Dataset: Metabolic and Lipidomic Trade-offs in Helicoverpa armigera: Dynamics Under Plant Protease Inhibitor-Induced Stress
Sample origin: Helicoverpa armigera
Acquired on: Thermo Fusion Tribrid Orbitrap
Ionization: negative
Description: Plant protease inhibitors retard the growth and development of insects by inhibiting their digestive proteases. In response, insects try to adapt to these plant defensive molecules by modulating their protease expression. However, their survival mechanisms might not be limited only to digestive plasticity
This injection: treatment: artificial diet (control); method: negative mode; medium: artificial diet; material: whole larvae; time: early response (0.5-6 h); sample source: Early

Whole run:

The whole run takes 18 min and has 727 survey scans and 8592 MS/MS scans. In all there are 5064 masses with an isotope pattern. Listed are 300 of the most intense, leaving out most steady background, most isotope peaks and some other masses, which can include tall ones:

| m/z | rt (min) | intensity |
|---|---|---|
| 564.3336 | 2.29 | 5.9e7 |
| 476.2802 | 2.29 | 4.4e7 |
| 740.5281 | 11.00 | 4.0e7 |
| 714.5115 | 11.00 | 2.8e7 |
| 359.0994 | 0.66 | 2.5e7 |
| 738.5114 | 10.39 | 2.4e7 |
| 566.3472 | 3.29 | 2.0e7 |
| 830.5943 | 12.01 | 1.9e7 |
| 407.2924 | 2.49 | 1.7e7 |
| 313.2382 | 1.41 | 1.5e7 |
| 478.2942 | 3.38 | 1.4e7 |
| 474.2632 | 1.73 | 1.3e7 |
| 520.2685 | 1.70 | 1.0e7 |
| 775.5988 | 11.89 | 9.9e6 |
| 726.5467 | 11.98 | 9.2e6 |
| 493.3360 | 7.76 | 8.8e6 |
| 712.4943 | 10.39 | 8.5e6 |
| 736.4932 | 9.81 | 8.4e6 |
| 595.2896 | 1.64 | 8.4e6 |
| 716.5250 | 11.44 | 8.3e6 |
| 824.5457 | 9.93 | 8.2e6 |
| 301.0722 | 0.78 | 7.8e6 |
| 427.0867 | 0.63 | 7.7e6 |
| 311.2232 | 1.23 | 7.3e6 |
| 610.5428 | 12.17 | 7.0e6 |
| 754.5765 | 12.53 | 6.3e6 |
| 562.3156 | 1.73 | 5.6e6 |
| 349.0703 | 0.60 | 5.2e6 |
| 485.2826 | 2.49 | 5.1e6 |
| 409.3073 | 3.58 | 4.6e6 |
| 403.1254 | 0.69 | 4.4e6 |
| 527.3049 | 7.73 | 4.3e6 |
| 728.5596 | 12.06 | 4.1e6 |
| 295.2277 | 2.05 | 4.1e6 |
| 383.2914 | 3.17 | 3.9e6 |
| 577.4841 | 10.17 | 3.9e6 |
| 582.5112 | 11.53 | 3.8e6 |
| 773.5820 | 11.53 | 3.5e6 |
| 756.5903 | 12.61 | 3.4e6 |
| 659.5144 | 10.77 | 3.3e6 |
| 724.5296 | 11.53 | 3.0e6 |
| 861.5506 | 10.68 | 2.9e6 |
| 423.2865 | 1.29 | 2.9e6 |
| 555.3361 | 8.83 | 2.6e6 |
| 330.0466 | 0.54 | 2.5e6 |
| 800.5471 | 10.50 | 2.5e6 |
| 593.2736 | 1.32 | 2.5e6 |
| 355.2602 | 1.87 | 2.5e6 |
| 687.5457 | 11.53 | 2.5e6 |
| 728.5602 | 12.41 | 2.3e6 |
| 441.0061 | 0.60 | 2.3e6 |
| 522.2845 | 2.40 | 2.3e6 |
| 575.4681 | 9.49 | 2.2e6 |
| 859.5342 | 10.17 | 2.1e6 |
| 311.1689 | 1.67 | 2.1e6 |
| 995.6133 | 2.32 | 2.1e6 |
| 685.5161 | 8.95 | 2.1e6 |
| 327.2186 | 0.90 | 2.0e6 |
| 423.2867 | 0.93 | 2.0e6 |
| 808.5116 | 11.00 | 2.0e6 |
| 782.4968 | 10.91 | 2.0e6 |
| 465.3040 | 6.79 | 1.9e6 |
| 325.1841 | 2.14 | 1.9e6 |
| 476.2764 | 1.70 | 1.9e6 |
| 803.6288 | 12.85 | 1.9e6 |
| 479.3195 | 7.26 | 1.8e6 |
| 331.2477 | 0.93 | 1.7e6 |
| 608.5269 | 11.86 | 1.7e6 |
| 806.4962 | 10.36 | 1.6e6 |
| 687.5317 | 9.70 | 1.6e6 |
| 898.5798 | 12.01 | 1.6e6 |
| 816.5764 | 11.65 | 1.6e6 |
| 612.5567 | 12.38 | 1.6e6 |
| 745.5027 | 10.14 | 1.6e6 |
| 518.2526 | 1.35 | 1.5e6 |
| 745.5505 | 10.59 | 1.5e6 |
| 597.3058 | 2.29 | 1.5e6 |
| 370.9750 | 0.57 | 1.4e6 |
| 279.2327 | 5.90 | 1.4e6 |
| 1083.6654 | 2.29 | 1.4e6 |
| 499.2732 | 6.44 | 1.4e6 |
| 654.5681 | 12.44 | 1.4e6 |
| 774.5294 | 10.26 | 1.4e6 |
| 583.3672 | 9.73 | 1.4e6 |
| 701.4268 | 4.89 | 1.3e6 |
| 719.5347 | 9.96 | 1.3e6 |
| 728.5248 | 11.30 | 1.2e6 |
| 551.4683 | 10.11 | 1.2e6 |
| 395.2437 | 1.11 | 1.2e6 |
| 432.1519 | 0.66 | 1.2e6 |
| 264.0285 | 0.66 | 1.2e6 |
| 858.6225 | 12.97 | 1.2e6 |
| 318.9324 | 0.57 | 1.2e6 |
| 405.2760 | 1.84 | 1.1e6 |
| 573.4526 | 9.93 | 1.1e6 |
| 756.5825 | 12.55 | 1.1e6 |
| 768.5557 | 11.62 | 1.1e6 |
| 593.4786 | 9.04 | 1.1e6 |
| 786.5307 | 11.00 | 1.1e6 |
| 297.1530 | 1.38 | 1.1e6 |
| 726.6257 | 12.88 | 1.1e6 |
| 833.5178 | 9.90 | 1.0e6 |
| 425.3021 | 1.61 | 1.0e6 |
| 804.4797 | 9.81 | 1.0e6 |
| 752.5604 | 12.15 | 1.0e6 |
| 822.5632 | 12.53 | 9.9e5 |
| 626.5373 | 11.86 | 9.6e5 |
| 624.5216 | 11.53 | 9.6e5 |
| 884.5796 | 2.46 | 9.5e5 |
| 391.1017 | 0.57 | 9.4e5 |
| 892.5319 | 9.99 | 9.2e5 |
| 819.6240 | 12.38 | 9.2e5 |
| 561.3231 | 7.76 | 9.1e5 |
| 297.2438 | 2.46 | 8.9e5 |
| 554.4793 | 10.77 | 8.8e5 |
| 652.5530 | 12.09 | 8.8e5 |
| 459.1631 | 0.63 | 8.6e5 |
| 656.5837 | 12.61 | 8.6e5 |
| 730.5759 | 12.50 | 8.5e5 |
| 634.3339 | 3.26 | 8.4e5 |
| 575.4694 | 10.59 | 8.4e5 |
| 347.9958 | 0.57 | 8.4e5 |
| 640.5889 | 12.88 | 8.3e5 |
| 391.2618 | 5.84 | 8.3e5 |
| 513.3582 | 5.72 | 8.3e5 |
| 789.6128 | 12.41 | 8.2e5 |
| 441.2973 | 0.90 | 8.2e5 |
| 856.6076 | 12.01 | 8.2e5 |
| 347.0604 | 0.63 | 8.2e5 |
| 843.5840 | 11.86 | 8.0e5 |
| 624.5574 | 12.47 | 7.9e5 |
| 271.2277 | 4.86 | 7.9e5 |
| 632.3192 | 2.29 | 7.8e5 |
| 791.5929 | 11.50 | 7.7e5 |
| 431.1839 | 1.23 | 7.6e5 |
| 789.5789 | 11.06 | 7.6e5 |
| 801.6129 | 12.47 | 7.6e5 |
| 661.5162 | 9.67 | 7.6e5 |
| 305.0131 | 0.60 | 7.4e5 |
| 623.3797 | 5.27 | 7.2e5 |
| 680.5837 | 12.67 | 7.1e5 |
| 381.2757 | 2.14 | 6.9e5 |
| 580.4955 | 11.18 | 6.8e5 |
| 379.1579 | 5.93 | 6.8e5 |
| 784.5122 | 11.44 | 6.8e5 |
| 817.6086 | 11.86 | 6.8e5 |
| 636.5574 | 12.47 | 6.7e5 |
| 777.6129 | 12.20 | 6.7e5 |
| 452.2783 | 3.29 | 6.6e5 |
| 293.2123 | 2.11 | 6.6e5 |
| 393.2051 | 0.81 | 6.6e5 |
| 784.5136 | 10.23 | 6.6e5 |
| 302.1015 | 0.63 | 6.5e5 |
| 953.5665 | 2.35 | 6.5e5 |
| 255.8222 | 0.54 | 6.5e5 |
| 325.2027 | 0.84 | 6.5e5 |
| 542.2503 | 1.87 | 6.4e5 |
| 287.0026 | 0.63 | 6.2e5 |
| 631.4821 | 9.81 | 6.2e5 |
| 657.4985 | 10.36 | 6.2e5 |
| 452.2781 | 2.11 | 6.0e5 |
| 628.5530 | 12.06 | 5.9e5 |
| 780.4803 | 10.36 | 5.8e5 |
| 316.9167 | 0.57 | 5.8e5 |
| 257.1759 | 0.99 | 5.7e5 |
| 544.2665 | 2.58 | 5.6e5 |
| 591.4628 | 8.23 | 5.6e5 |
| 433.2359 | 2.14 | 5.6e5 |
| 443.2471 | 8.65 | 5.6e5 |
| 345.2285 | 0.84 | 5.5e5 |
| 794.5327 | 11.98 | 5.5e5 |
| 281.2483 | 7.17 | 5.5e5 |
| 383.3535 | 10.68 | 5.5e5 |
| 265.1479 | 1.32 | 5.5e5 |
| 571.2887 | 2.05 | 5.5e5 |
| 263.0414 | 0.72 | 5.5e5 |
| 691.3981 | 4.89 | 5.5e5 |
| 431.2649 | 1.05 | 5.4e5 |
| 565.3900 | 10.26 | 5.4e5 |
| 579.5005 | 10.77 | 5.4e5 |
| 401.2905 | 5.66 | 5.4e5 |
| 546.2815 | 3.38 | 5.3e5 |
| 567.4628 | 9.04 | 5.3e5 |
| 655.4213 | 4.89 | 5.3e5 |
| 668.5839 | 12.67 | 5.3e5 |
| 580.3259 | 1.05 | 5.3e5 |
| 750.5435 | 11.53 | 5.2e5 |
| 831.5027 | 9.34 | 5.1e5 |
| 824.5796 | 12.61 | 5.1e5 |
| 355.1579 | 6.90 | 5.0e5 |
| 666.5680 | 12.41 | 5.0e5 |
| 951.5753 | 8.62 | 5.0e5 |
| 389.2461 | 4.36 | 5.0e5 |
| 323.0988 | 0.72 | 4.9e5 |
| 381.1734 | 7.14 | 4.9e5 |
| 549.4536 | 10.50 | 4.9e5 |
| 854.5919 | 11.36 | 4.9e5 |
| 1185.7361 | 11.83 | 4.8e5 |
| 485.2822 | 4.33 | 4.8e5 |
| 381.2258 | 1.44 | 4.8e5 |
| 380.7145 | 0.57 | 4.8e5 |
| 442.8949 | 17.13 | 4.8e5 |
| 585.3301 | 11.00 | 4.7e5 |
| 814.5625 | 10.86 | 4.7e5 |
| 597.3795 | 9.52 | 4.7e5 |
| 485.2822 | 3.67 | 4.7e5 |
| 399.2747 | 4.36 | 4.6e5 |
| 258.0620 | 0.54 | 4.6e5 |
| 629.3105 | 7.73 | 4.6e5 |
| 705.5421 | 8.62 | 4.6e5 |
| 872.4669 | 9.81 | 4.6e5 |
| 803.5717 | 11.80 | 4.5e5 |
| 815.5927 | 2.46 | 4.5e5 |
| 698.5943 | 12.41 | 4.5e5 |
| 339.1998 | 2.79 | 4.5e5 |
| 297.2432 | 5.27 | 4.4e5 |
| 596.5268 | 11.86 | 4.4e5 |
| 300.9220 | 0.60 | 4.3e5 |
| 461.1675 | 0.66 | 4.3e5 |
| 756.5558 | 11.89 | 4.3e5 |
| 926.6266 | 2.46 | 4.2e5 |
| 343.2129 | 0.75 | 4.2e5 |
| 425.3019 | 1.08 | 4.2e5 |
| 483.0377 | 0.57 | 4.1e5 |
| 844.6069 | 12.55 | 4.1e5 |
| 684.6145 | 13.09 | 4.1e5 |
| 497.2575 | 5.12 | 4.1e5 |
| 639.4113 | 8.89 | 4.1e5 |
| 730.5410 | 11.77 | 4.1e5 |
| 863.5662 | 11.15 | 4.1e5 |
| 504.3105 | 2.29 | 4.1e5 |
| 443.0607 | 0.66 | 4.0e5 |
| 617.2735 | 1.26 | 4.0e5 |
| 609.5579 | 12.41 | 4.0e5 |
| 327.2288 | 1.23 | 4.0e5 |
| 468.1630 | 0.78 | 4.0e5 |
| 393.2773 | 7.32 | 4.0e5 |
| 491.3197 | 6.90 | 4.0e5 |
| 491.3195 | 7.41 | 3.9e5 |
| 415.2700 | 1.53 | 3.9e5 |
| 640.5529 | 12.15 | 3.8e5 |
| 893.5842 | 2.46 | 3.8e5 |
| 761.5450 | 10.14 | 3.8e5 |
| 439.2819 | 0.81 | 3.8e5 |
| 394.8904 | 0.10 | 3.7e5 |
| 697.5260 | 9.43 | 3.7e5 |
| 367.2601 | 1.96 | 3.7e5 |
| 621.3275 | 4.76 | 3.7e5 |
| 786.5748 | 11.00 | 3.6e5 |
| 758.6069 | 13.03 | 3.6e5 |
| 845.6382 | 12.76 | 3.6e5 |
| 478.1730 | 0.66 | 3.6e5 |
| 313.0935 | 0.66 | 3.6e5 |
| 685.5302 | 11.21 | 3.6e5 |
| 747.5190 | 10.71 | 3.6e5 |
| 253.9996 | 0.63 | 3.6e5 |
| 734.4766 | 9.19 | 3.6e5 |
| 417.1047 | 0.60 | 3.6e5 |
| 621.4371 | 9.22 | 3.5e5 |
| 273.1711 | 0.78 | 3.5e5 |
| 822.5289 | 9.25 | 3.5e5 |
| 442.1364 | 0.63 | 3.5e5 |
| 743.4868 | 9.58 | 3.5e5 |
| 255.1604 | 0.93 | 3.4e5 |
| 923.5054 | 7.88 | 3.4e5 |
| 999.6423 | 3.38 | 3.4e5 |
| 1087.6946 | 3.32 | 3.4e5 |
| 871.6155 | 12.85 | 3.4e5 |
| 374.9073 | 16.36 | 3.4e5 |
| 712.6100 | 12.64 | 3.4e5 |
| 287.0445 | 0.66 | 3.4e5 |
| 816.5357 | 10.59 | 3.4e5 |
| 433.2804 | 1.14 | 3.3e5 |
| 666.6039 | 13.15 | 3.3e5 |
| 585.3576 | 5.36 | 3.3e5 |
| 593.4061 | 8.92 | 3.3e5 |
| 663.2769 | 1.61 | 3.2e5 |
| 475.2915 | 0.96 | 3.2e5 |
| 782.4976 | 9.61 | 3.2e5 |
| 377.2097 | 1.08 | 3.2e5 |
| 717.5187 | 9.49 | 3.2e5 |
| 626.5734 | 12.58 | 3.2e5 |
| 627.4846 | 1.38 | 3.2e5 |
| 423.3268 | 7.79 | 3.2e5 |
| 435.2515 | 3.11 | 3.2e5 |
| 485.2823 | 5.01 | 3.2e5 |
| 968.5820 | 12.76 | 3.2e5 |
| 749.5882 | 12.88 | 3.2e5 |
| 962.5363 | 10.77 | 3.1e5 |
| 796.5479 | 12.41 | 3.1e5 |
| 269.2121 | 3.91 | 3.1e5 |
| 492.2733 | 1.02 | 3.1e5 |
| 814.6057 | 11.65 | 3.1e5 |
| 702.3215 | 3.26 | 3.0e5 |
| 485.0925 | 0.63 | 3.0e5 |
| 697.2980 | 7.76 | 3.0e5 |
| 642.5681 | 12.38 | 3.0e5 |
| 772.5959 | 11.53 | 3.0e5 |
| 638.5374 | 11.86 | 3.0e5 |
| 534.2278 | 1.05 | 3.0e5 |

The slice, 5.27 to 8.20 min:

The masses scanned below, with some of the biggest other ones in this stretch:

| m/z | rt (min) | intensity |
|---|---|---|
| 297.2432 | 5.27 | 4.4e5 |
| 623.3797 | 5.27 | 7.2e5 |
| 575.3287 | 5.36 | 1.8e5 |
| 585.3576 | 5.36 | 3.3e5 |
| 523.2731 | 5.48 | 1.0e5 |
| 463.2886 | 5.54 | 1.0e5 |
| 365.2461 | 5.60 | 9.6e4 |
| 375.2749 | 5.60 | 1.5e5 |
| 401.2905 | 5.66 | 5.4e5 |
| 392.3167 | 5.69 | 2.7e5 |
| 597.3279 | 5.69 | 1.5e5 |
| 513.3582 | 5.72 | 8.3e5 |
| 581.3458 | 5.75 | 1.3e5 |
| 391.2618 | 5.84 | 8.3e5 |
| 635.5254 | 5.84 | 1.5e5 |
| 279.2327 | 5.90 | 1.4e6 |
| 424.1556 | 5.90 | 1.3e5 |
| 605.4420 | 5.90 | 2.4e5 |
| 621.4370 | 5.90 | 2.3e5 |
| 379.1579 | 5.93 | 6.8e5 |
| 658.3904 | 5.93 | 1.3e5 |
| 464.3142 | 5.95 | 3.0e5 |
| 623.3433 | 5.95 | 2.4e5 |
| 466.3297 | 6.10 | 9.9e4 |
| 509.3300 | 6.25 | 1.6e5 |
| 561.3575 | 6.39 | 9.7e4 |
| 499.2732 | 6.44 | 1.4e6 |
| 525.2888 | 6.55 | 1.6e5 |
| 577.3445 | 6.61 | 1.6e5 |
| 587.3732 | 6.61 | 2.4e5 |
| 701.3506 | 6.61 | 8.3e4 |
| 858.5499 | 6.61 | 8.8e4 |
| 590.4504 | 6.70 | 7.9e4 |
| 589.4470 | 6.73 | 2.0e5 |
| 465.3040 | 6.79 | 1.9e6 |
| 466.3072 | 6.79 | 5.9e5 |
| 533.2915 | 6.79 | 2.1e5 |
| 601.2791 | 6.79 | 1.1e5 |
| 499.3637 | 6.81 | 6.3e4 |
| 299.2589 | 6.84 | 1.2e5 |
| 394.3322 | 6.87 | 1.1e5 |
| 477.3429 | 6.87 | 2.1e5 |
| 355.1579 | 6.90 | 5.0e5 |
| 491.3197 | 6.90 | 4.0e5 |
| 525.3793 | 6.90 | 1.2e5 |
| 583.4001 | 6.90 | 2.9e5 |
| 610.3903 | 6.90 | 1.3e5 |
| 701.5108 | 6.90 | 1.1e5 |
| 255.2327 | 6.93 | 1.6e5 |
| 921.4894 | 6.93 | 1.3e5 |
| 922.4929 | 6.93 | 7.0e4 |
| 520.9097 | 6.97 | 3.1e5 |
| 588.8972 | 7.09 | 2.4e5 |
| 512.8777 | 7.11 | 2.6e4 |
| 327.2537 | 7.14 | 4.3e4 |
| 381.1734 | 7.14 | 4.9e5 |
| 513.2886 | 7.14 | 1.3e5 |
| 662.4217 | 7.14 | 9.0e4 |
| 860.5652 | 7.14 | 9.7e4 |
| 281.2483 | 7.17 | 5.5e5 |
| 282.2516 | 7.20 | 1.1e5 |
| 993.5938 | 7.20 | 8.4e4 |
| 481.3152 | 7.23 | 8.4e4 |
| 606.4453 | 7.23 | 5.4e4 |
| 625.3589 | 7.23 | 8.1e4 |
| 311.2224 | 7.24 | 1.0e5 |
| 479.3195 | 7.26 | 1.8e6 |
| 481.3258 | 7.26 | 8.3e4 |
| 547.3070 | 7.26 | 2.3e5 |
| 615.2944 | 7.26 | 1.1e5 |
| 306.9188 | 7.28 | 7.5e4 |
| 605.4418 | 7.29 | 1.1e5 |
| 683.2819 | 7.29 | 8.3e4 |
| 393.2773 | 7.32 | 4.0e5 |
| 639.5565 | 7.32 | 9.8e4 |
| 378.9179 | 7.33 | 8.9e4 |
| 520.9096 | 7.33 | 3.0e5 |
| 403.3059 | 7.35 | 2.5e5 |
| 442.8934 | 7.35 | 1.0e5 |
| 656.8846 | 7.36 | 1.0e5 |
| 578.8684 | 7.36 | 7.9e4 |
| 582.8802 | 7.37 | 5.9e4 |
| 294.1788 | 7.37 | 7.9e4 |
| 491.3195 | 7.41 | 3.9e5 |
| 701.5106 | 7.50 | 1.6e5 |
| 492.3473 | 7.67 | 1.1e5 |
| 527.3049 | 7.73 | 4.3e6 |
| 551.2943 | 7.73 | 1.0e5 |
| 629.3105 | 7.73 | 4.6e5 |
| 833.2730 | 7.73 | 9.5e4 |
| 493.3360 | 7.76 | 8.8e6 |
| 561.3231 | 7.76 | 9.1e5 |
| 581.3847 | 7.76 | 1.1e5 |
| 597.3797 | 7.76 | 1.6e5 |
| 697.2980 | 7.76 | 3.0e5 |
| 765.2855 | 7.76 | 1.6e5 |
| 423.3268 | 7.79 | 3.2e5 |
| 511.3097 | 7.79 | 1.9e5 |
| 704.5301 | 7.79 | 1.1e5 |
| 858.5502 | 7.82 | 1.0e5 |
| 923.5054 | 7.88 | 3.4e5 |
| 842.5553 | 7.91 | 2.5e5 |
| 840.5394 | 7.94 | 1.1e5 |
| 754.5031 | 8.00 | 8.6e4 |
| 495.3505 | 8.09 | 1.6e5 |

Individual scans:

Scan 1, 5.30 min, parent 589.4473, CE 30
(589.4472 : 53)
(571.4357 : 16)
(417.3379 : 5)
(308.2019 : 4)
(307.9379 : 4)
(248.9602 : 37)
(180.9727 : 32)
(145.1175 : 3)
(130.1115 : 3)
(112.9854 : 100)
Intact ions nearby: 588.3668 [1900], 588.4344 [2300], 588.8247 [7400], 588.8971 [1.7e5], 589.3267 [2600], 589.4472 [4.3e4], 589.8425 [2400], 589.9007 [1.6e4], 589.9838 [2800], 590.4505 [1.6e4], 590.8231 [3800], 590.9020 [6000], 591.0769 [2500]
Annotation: Tentative composition C36H61O6-. This ion alone may not settle the call. Some main peaks are unassigned, so the spectrum may be mixed. The spectrum may be mixed.

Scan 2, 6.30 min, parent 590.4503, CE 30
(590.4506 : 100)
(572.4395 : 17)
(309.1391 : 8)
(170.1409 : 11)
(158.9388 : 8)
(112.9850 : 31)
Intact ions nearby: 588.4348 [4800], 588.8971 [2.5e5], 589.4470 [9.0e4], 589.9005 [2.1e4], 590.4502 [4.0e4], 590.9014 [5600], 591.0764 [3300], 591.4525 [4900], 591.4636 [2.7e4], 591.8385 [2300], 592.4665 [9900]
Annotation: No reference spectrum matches. No formula scored well. Precursor loses H2O to 572.4395.

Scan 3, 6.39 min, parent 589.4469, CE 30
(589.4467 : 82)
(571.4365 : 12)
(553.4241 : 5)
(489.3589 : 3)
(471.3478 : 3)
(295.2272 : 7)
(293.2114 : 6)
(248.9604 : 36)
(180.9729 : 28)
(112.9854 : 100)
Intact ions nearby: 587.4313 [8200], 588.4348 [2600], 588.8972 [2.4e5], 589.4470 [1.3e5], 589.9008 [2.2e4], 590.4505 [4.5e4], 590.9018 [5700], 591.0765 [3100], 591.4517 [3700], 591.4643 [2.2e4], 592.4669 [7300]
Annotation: Tentative composition C36H61O6-. This ion alone may not settle the call. Some main peaks are unassigned, so the spectrum may be mixed. The spectrum may be mixed.

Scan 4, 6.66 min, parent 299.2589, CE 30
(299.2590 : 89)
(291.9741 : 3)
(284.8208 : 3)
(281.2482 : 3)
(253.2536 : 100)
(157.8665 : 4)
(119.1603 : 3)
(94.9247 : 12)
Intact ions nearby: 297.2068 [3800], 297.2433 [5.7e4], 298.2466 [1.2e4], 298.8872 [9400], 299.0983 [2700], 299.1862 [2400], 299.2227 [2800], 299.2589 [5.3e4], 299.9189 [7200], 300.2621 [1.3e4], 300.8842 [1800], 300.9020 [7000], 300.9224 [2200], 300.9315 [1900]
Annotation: Composition C18H35O3-; not identified further. Class: Fatty Acyls.
Annotated peaks:
299.2590: C18H35O3- precursor
253.2536: C17H33O- (CH2O2 lost)

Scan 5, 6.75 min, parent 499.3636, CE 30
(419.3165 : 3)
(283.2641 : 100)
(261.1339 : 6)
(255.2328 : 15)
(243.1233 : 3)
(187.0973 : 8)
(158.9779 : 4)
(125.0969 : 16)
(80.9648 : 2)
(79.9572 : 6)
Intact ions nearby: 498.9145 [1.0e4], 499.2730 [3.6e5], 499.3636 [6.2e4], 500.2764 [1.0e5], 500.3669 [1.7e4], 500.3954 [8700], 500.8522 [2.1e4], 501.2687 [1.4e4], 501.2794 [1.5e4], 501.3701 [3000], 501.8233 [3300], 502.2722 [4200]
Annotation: Tentative composition C28H51O7-. The spectrum may be mixed.
Annotated peaks:
283.2641: C18H35O2-
261.1339: C12H21O6-
255.2328: C16H31O2-
187.0973: C9H15O4-
125.0969: C8H13O-

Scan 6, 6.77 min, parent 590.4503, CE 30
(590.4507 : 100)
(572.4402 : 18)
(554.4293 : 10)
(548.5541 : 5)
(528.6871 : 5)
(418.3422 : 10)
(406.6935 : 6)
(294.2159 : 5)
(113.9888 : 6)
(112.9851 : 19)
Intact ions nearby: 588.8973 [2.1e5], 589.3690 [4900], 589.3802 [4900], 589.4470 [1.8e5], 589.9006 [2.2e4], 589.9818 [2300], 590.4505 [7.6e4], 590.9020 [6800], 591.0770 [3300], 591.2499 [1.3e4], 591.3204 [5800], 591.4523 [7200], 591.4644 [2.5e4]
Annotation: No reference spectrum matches. No formula scored well. Precursor loses H2O to 572.4402, 2 H2O to 554.4293.

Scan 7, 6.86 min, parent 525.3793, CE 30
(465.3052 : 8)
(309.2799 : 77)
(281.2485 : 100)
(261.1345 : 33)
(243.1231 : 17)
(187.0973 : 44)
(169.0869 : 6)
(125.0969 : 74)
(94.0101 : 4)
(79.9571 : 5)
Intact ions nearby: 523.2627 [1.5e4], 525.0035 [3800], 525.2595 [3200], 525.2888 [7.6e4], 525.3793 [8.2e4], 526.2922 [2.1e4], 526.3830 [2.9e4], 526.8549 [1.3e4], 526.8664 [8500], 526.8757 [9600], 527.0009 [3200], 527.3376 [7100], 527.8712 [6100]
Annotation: Tentative composition C30H53O7-. The spectrum may be mixed.
Annotated peaks:
309.2799: C20H37O2-
281.2485: C18H33O2-
261.1345: C12H21O6-
243.1231: C12H19O5-
187.0973: C9H15O4-
169.0869: C9H13O3-
125.0969: C8H13O-

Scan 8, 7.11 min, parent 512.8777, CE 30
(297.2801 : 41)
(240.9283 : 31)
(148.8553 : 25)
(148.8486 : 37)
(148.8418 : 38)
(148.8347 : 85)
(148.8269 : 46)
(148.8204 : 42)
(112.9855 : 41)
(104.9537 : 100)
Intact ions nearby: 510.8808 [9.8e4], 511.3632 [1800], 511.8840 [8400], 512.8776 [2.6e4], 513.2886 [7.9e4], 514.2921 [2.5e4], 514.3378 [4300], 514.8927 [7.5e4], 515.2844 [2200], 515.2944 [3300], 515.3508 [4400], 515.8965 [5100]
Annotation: Reads as inorganic or metal-containing ion. The spectrum may be mixed.

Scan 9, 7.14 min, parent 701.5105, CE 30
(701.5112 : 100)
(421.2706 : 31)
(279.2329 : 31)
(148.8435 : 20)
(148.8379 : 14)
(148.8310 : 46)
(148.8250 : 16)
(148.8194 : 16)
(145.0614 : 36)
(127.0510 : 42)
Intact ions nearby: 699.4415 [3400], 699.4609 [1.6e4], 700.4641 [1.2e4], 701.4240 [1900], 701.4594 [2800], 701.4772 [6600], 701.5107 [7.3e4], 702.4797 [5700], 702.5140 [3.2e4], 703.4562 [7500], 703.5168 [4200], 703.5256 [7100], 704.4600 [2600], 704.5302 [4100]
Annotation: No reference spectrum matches. No formula scored well.

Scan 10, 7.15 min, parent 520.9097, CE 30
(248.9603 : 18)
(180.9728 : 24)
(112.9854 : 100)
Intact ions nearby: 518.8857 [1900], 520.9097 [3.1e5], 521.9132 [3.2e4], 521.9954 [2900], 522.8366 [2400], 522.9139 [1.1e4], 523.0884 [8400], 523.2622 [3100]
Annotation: Reads as inorganic or metal-containing ion.

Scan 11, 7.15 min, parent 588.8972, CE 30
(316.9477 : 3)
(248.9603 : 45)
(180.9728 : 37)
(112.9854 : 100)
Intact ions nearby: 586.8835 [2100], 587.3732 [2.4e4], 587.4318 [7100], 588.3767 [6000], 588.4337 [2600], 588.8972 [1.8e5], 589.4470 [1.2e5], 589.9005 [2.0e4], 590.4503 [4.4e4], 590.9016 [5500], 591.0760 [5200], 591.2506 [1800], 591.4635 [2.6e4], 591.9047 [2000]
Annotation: Reads as inorganic or metal-containing ion.

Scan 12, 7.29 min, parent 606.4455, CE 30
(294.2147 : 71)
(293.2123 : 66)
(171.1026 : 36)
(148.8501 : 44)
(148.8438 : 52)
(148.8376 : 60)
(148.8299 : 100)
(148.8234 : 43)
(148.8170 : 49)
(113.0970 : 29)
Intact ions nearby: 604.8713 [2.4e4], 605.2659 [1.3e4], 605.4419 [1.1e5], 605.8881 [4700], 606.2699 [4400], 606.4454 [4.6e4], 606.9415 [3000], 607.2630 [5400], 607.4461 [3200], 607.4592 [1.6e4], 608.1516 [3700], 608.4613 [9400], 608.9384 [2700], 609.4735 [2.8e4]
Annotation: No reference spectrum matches. No formula scored well.

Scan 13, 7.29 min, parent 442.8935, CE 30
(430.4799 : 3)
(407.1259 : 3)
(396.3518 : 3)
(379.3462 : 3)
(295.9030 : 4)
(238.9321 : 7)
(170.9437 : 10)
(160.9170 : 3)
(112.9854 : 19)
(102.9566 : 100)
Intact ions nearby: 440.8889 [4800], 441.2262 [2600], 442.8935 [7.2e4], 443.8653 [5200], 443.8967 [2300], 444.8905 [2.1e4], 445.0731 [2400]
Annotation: Reads as inorganic or metal-containing ion.

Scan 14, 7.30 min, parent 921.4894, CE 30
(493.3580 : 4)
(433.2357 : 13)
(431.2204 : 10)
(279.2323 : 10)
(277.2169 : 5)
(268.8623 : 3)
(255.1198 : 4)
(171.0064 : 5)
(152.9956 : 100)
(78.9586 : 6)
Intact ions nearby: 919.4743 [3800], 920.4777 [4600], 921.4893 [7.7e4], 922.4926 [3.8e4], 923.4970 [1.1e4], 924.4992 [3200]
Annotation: Tentatively CCC=CC=CC=CCCCCCCCCCC(=O)OCC(O)COP(=O)(O)OCC(O)COP(=O)(O)OCC(O)COC(=O)CCCCCCCCC=CC=CCCCCC or a related isomer (C45H80O15P2, [M-H]-). Class: Glycerophospholipids.
Structure candidates for C45H80O15P2 [M-H]-, most likely first:
CCC=CC=CC=CCCCCCCCCCC(=O)OCC(O)COP(=O)(O)OCC(O)COP(=O)(O)OCC(O)COC(=O)CCCCCCCCC=CC=CCCCCC: 0.42
something else: 0.58
Annotated peaks:
433.2357: C21H38O7P-
279.2323: C18H31O2-
277.2169: C18H29O2-
171.0064: C3H8O6P-
152.9956: C3H6O5P-
78.9586: O3P-

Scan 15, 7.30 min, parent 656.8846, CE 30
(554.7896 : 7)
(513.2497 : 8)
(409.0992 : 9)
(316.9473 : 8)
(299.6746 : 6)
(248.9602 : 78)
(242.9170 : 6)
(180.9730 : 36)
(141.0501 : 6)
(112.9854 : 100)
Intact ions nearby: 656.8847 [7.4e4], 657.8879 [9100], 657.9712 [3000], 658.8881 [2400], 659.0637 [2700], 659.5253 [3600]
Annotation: Reads as inorganic or metal-containing ion.

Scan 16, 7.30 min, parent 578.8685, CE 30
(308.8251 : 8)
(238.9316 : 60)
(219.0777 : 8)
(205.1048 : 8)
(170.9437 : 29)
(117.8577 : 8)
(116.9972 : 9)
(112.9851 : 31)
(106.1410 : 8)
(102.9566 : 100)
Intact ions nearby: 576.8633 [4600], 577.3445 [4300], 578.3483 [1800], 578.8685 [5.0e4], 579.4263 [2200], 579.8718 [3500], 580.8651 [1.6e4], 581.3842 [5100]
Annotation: Reads as inorganic or metal-containing ion.

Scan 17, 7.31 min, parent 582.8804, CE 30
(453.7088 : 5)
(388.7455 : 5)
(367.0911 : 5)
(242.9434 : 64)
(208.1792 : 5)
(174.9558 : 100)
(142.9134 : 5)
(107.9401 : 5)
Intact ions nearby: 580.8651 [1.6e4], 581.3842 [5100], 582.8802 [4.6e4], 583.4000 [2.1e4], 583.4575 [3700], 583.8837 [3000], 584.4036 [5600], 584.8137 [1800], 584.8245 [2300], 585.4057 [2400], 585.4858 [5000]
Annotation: Reads as inorganic or metal-containing ion.

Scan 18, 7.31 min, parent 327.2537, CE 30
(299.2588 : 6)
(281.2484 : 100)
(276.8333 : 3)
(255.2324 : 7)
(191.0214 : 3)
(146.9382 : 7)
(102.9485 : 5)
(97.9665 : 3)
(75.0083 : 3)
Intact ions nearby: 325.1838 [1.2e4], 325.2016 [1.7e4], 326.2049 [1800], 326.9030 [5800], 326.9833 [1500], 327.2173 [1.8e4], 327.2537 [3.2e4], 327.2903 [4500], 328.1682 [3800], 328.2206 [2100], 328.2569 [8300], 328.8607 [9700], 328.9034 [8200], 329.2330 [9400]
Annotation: Composition C19H35O4-; not identified further. Class: Fatty Acyls.
Annotated peaks:
299.2588: C18H35O3- (CO lost)
281.2484: C18H33O2- (CH2O2 lost)
255.2324: C16H31O2- (C3H4O2 lost)

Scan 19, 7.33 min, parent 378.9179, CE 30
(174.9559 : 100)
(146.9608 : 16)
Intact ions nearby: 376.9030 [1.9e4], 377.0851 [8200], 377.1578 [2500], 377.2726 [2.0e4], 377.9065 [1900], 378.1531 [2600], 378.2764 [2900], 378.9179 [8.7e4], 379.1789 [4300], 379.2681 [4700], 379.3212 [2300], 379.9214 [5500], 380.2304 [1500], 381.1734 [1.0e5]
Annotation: Reads as inorganic or metal-containing ion.

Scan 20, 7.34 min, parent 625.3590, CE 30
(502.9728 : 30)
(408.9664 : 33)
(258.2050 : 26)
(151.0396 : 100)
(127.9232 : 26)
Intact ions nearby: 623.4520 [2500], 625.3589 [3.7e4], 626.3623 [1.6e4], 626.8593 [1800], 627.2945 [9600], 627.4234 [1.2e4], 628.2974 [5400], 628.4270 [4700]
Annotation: Tentative composition C33H53O11-. This scan alone may not settle the call. Some main peaks are unassigned, so the spectrum may be mixed.

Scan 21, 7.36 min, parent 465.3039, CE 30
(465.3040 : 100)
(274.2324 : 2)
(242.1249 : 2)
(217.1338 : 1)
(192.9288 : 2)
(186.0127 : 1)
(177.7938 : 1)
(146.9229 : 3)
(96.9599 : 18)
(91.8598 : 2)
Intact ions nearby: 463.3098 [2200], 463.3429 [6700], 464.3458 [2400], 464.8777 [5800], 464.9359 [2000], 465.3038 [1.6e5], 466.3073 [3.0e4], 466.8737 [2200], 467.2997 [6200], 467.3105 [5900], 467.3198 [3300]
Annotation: [M-H]- of C27H46O4S; probably cholesterol sulfate, CC(C)CCCC(C)C1CCC2C3CC=C4CC(OS(=O)(=O)O)CCC4(C)C3CCC12C or a near isomer. Class: Steroids and steroid derivatives.
Structure candidates for C27H46O4S [M-H]-, most likely first:
cholesterol sulfate, CC(C)CCCC(C)C1CCC2C3CC=C4CC(OS(=O)(=O)O)CCC4(C)C3CCC12C: 0.38
CC(CCC(C)(C)C)C1CCC2C3CC=C4CC(OS(=O)(=O)O)CCC4(C)C3CCC12C: 0.06
something else: 0.56
Annotated peaks:
465.3040: C27H45O4S- precursor
96.9599: HO4S-

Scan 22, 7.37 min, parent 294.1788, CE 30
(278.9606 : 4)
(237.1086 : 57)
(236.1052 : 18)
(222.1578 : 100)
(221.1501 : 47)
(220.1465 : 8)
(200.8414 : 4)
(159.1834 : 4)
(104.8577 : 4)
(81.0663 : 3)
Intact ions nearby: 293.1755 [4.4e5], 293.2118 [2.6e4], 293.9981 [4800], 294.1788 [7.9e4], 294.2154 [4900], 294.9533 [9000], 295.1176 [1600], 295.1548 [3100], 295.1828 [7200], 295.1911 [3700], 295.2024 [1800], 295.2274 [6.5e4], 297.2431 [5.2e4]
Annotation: Composition C17H25O4-; not identified further. What was isolated is the M+1 isotope of that ion.

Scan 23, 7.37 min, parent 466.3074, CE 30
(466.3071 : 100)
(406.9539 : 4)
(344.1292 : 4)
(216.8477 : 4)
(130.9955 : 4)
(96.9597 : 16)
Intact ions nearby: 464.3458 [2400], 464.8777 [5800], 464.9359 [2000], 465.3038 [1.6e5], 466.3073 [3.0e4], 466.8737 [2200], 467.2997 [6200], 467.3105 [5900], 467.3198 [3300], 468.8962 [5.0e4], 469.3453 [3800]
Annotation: Tentatively cholesterol sulfate, CC(C)CCCC(C)C1CCC2C3CC=C4CC(OS(=O)(=O)O)CCC4(C)C3CCC12C or a related isomer (C27H46O4S, [M-H]-). Class: Steroids and steroid derivatives. What was isolated is the M+1 isotope of that ion.

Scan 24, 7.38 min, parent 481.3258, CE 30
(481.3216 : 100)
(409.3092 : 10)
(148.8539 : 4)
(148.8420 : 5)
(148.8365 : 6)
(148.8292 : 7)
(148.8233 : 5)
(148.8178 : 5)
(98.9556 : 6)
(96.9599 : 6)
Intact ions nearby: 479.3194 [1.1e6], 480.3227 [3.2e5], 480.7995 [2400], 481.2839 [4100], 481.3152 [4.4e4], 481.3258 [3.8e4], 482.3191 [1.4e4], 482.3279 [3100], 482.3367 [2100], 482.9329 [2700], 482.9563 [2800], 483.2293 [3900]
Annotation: Tentative composition C28H47O4S-. What was isolated is the M+2 isotope of that ion. The spectrum may be mixed.

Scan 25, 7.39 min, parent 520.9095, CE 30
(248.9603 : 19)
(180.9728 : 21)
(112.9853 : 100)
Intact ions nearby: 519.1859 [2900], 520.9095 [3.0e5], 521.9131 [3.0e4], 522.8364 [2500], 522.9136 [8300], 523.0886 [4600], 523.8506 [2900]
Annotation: Reads as inorganic or metal-containing ion.

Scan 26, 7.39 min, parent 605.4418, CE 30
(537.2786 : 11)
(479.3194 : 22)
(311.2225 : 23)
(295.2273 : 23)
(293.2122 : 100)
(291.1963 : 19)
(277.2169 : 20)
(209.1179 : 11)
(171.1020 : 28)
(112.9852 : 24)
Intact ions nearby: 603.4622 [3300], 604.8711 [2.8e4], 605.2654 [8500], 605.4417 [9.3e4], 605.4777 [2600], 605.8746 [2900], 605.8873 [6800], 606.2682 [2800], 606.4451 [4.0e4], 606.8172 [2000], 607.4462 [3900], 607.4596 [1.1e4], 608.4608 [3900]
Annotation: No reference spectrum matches. Candidate ion formulas, none certain: C36H61O7-, score 0.90. Top candidate: [M-H]- of C36H62O7. Assuming C36H61O7-: fragments: 311.2225 C18H31O4-, 295.2273 C18H31O3-, 293.2122 C18H29O3-, 291.1963 C18H27O3-, 277.2169 C18H29O2-, 209.1179 C12H17O3-, 171.1020 C9H15O3-.

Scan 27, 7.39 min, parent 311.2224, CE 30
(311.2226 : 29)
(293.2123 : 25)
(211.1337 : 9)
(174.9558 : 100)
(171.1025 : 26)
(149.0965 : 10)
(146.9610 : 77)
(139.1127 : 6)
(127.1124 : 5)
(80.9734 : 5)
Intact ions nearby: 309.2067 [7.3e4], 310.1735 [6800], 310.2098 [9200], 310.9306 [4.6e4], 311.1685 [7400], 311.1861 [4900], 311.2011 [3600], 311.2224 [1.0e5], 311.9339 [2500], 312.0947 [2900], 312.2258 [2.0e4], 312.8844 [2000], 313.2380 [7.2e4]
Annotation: Tentative composition C18H31O4-. Some main peaks are unassigned, so the spectrum may be mixed.

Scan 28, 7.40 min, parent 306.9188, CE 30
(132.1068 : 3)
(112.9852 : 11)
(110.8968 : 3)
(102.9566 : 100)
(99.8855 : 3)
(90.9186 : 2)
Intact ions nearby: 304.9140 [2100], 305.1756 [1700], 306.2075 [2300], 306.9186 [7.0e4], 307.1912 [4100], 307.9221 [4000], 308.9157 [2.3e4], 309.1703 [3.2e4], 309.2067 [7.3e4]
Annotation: Reads as inorganic or metal-containing ion.

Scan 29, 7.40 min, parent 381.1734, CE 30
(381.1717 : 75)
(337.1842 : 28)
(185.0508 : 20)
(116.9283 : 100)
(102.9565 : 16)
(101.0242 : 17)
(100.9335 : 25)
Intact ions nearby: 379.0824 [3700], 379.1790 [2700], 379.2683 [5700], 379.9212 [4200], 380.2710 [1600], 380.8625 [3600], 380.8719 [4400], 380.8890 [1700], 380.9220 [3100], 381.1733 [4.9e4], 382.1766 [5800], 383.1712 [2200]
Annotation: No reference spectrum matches. No formula scored well. Precursor loses CO2 to 337.1842.

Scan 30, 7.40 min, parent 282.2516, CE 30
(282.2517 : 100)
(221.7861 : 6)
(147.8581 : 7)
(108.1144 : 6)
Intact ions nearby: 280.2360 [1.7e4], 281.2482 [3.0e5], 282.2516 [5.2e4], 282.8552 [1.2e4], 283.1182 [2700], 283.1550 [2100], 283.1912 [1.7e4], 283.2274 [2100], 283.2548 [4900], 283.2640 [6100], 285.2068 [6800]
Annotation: Tentative composition C18H33O2-. What was isolated is the M+1 isotope of that ion.

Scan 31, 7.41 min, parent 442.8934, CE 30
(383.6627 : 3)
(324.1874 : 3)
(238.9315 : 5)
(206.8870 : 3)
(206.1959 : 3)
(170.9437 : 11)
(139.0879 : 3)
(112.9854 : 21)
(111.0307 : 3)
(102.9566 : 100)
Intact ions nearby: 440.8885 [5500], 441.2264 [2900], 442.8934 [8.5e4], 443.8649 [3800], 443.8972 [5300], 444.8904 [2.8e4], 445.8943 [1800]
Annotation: Reads as inorganic or metal-containing ion.

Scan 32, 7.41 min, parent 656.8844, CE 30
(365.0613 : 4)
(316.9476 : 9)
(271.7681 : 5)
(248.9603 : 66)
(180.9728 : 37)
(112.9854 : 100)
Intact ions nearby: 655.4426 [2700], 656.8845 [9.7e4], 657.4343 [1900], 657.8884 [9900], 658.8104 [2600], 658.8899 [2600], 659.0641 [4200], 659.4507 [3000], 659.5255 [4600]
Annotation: Reads as inorganic or metal-containing ion.

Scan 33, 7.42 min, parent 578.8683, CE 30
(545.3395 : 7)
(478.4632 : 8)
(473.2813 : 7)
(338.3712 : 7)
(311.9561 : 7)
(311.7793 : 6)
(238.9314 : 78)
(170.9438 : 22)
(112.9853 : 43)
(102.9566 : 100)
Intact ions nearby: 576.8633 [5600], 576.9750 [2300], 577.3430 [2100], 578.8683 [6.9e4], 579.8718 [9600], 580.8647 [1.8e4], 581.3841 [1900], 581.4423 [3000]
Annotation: Reads as inorganic or metal-containing ion.

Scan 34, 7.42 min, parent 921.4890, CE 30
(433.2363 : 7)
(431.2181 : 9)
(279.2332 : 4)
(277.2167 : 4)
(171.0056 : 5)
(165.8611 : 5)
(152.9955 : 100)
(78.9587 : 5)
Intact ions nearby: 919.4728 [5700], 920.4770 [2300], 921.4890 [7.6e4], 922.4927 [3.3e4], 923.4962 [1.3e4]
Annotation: Tentatively CCC=CC=CC=CCCCCCCCCCC(=O)OCC(O)COP(=O)(O)OCC(O)COP(=O)(O)OCC(O)COC(=O)CCCCCCCCC=CC=CCCCCC or a related isomer (C45H80O15P2, [M-H]-). Class: Glycerophospholipids.
Structure candidates for C45H80O15P2 [M-H]-, most likely first:
CCC=CC=CC=CCCCCCCCCCC(=O)OCC(O)COP(=O)(O)OCC(O)COP(=O)(O)OCC(O)COC(=O)CCCCCCCCC=CC=CCCCCC: 0.42
something else: 0.58
Annotated peaks:
431.2181: C21H36O7P-
277.2167: C18H29O2-
171.0056: C3H8O6P-
152.9955: C3H6O5P-
78.9587: O3P-

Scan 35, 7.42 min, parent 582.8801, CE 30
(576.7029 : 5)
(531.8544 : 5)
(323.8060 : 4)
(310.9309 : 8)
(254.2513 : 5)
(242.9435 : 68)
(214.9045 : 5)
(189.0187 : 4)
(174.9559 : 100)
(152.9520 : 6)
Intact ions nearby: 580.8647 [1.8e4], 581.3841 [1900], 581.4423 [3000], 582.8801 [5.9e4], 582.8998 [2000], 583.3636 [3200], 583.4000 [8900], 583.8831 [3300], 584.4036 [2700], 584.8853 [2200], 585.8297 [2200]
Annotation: Reads as inorganic or metal-containing ion.

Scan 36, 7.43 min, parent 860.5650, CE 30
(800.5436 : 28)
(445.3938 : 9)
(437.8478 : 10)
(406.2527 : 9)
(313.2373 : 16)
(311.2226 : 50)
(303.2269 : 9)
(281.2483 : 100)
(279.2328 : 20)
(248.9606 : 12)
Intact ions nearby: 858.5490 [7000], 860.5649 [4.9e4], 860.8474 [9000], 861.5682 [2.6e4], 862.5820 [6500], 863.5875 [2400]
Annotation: A weak lead: PC 36:3;O2, C44H82NO10P, [M+HCOO]-.
Annotated peaks:
800.5436: C43H79NO10P- (C2H4O2 lost)
313.2373: C18H33O4-
311.2226: C18H31O4-
281.2483: C18H33O2-
279.2328: C18H31O2-

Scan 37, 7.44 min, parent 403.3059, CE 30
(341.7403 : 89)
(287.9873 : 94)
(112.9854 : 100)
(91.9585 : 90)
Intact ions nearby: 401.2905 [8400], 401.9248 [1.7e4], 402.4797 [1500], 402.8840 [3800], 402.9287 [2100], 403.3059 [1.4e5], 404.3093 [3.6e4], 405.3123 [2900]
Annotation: Tentative composition C22H43O6-. Some main peaks are unassigned, so the spectrum may be mixed.

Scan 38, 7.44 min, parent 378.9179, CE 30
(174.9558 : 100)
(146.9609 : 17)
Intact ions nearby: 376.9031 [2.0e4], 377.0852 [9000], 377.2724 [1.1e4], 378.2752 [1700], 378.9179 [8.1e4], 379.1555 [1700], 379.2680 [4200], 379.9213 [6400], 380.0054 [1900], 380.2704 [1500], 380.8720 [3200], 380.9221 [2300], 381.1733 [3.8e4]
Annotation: Reads as inorganic or metal-containing ion.

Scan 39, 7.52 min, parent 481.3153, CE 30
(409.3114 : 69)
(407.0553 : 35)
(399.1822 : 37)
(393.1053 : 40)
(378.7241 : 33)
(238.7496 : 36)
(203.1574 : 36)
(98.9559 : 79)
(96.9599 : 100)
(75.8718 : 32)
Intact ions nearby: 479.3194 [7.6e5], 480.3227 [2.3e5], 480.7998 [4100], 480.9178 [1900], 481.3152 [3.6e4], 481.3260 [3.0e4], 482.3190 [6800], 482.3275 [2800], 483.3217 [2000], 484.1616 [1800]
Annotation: Tentative composition C28H47O4S-. What was isolated is the M+2 isotope of that ion. The spectrum may be mixed.

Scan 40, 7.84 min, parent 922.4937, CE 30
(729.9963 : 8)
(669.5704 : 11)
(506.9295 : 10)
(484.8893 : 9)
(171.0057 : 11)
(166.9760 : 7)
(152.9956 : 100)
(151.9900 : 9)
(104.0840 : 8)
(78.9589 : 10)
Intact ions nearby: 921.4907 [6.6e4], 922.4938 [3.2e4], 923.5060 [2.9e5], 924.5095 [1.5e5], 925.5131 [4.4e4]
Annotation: Tentatively CCC=CC=CC=CCCCCCCCCCC(=O)OCC(O)COP(=O)(O)OCC(O)COP(=O)(O)OCC(O)COC(=O)CCCCCCCCC=CC=CCCCCC or a related isomer (C45H80O15P2, [M-H]-). Class: Glycerophospholipids. What was isolated is the M+1 isotope of that ion.

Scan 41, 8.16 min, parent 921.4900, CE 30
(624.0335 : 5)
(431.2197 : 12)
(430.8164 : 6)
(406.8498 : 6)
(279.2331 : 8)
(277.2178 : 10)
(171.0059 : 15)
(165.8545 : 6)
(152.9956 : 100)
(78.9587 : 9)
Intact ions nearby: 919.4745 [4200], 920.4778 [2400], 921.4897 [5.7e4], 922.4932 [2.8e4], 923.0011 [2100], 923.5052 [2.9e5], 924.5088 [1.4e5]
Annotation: Tentatively CCC=CC=CC=CCCCCCCCCCC(=O)OCC(O)COP(=O)(O)OCC(O)COP(=O)(O)OCC(O)COC(=O)CCCCCCCCC=CC=CCCCCC or a related isomer (C45H80O15P2, [M-H]-). Class: Glycerophospholipids.
Structure candidates for C45H80O15P2 [M-H]-, most likely first:
CCC=CC=CC=CCCCCCCCCCC(=O)OCC(O)COP(=O)(O)OCC(O)COP(=O)(O)OCC(O)COC(=O)CCCCCCCCC=CC=CCCCCC: 0.42
something else: 0.58
Annotated peaks:
431.2197: C21H36O7P-
279.2331: C18H31O2-
277.2178: C18H29O2-
171.0059: C3H8O6P-
152.9956: C3H6O5P-
78.9587: O3P-

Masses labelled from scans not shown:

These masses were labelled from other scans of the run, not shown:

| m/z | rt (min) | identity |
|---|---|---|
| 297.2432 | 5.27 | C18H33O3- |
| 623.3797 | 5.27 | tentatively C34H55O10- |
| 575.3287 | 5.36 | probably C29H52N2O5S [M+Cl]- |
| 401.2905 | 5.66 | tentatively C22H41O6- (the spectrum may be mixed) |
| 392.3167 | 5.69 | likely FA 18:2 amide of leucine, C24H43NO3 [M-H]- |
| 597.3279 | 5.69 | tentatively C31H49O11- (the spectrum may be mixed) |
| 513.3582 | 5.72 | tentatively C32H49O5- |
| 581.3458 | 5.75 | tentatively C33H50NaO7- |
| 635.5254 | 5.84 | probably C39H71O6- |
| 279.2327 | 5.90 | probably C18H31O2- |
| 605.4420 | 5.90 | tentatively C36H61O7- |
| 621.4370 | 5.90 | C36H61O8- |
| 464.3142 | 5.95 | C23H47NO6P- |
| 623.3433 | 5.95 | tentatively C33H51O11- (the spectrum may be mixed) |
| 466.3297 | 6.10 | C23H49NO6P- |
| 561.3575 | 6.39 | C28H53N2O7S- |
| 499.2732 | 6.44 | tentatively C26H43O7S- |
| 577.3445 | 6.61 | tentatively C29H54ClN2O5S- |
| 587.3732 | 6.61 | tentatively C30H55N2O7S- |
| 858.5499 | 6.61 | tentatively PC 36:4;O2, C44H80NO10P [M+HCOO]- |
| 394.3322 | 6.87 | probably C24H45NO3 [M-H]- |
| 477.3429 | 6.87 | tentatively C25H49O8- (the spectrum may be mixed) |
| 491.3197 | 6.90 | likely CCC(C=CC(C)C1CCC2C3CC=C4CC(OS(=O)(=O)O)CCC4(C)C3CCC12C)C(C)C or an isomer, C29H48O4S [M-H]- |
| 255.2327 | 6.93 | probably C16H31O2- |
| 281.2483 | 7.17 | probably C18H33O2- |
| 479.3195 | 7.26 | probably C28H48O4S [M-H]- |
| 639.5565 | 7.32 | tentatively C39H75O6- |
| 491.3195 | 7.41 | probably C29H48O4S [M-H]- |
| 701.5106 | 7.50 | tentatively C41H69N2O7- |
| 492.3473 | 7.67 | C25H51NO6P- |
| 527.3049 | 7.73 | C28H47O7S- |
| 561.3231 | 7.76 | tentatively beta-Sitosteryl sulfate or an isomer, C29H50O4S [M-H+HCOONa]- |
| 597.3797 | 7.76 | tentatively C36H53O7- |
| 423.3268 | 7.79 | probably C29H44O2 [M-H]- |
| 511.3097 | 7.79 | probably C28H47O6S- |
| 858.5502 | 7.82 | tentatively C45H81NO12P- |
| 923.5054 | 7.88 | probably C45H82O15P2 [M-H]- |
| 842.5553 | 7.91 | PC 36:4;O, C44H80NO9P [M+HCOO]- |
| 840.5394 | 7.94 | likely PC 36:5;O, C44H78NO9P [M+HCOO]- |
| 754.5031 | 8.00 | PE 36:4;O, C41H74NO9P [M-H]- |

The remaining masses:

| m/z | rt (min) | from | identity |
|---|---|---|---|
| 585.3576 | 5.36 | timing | probably [M+HCOO]- of the molecule that gives 575.3287 (C29H52N2O5S) |
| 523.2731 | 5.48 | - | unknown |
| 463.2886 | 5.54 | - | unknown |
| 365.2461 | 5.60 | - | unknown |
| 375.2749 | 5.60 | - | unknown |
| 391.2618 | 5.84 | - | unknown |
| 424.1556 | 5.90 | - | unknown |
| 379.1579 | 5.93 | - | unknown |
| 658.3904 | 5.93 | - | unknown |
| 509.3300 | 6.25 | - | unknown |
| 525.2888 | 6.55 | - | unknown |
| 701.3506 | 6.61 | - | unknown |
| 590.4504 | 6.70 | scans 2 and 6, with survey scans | probably an isotope peak of 589.4470 |
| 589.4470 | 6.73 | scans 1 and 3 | tentatively C36H61O6- (the spectrum may be mixed) |
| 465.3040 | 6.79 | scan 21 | likely cholesterol sulfate or an isomer, C27H46O4S [M-H]- |
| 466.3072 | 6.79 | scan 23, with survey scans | probably an isotope peak of 465.3040 |
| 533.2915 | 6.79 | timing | probably [M-H+HCOONa]- of the molecule that gives 465.3040 (likely cholesterol sulfate or an isomer) |
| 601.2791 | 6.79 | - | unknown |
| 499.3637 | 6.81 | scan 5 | tentatively C28H51O7- (the spectrum may be mixed) |
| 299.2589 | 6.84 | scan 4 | C18H35O3- |
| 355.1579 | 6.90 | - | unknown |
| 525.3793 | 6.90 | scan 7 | tentatively C30H53O7- (the spectrum may be mixed) |
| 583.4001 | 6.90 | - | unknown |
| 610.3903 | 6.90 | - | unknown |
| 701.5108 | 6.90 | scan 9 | unknown |
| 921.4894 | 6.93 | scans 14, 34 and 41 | tentatively CCC=CC=CC=CCCCCCCCCCC(=O)OCC(O)COP(=O)(O)OCC(O)COP(=O)(O)OCC(O)COC(=O)CCCCCCCCC=CC=CCCCCC or an isomer, C45H80O15P2 [M-H]- |
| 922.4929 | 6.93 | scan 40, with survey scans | probably an isotope peak of 921.4894 |
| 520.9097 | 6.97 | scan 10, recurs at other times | probably an inorganic or metal-containing ion (perhaps background, or a peak's tail) |
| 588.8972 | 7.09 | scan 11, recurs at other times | probably an inorganic or metal-containing ion (perhaps background, or a peak's tail) |
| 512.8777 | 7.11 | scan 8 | probably an inorganic or metal-containing ion |
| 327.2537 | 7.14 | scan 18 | C19H35O4- |
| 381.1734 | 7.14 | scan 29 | unknown |
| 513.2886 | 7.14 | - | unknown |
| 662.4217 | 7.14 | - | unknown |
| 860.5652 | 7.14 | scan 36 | tentatively PC 36:3;O2, C44H82NO10P [M+HCOO]- |
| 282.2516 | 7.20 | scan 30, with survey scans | probably an isotope peak of 281.2483 |
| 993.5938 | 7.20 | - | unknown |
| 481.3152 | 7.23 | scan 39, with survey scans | probably an isotope peak of 479.3195 |
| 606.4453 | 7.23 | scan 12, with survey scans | probably an isotope peak of 605.4418 |
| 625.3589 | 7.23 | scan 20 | tentatively C33H53O11- (the spectrum may be mixed) |
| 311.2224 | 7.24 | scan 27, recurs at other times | tentatively C18H31O4- (the spectrum may be mixed) (perhaps background, or a peak's tail) |
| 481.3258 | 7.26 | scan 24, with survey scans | probably an isotope peak of 479.3195 |
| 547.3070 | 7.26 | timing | probably [M-H+HCOONa]- of the molecule that gives 479.3195 (C28H48O4S) |
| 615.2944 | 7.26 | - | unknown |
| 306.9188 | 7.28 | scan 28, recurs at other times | probably an inorganic or metal-containing ion (perhaps background, or a peak's tail) |
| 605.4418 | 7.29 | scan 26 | unknown |
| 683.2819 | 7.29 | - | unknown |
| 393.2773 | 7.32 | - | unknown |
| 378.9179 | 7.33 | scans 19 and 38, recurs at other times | probably an inorganic or metal-containing ion (perhaps background, or a peak's tail) |
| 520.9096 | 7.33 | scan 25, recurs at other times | probably an inorganic or metal-containing ion (perhaps background, or a peak's tail) |
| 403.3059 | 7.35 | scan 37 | tentatively C22H43O6- (the spectrum may be mixed) |
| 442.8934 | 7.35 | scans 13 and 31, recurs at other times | probably an inorganic or metal-containing ion (perhaps background, or a peak's tail) |
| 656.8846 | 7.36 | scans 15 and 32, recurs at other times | probably an inorganic or metal-containing ion (perhaps background, or a peak's tail) |
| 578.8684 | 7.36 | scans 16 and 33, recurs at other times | probably an inorganic or metal-containing ion (perhaps background, or a peak's tail) |
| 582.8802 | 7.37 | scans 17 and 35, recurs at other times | probably an inorganic or metal-containing ion (perhaps background, or a peak's tail) |
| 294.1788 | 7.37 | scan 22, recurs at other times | perhaps an isotope peak of C17H25O4- (perhaps background, or a peak's tail) |
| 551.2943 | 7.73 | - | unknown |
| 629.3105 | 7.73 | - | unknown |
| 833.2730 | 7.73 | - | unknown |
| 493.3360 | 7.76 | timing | probably [M-H]- of the molecule that gives 561.3231 (tentatively beta-Sitosteryl sulfate or an isomer) |
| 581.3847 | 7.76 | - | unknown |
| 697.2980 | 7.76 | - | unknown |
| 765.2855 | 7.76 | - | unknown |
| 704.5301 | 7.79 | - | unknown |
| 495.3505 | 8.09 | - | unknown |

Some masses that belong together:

- At 5.36 min, 2 masses probably come from one molecule, C29H52N2O5S: 575.3287 [M+Cl]- and 585.3576 [M+HCOO]-.
- At 6.79 min, 2 masses probably come from one molecule, likely cholesterol sulfate or an isomer (C27H46O4S): 465.3040 [M-H]- and 533.2915 [M-H+HCOONa]-.
- At 7.26 min, 2 masses probably come from one molecule, C28H48O4S: 479.3195 [M-H]- and 547.3070 [M-H+HCOONa]-.
- At 7.76 min, 2 masses probably come from one molecule, tentatively beta-Sitosteryl sulfate or an isomer (C29H50O4S): 561.3231 [M-H+HCOONa]- and 493.3360 [M-H]-.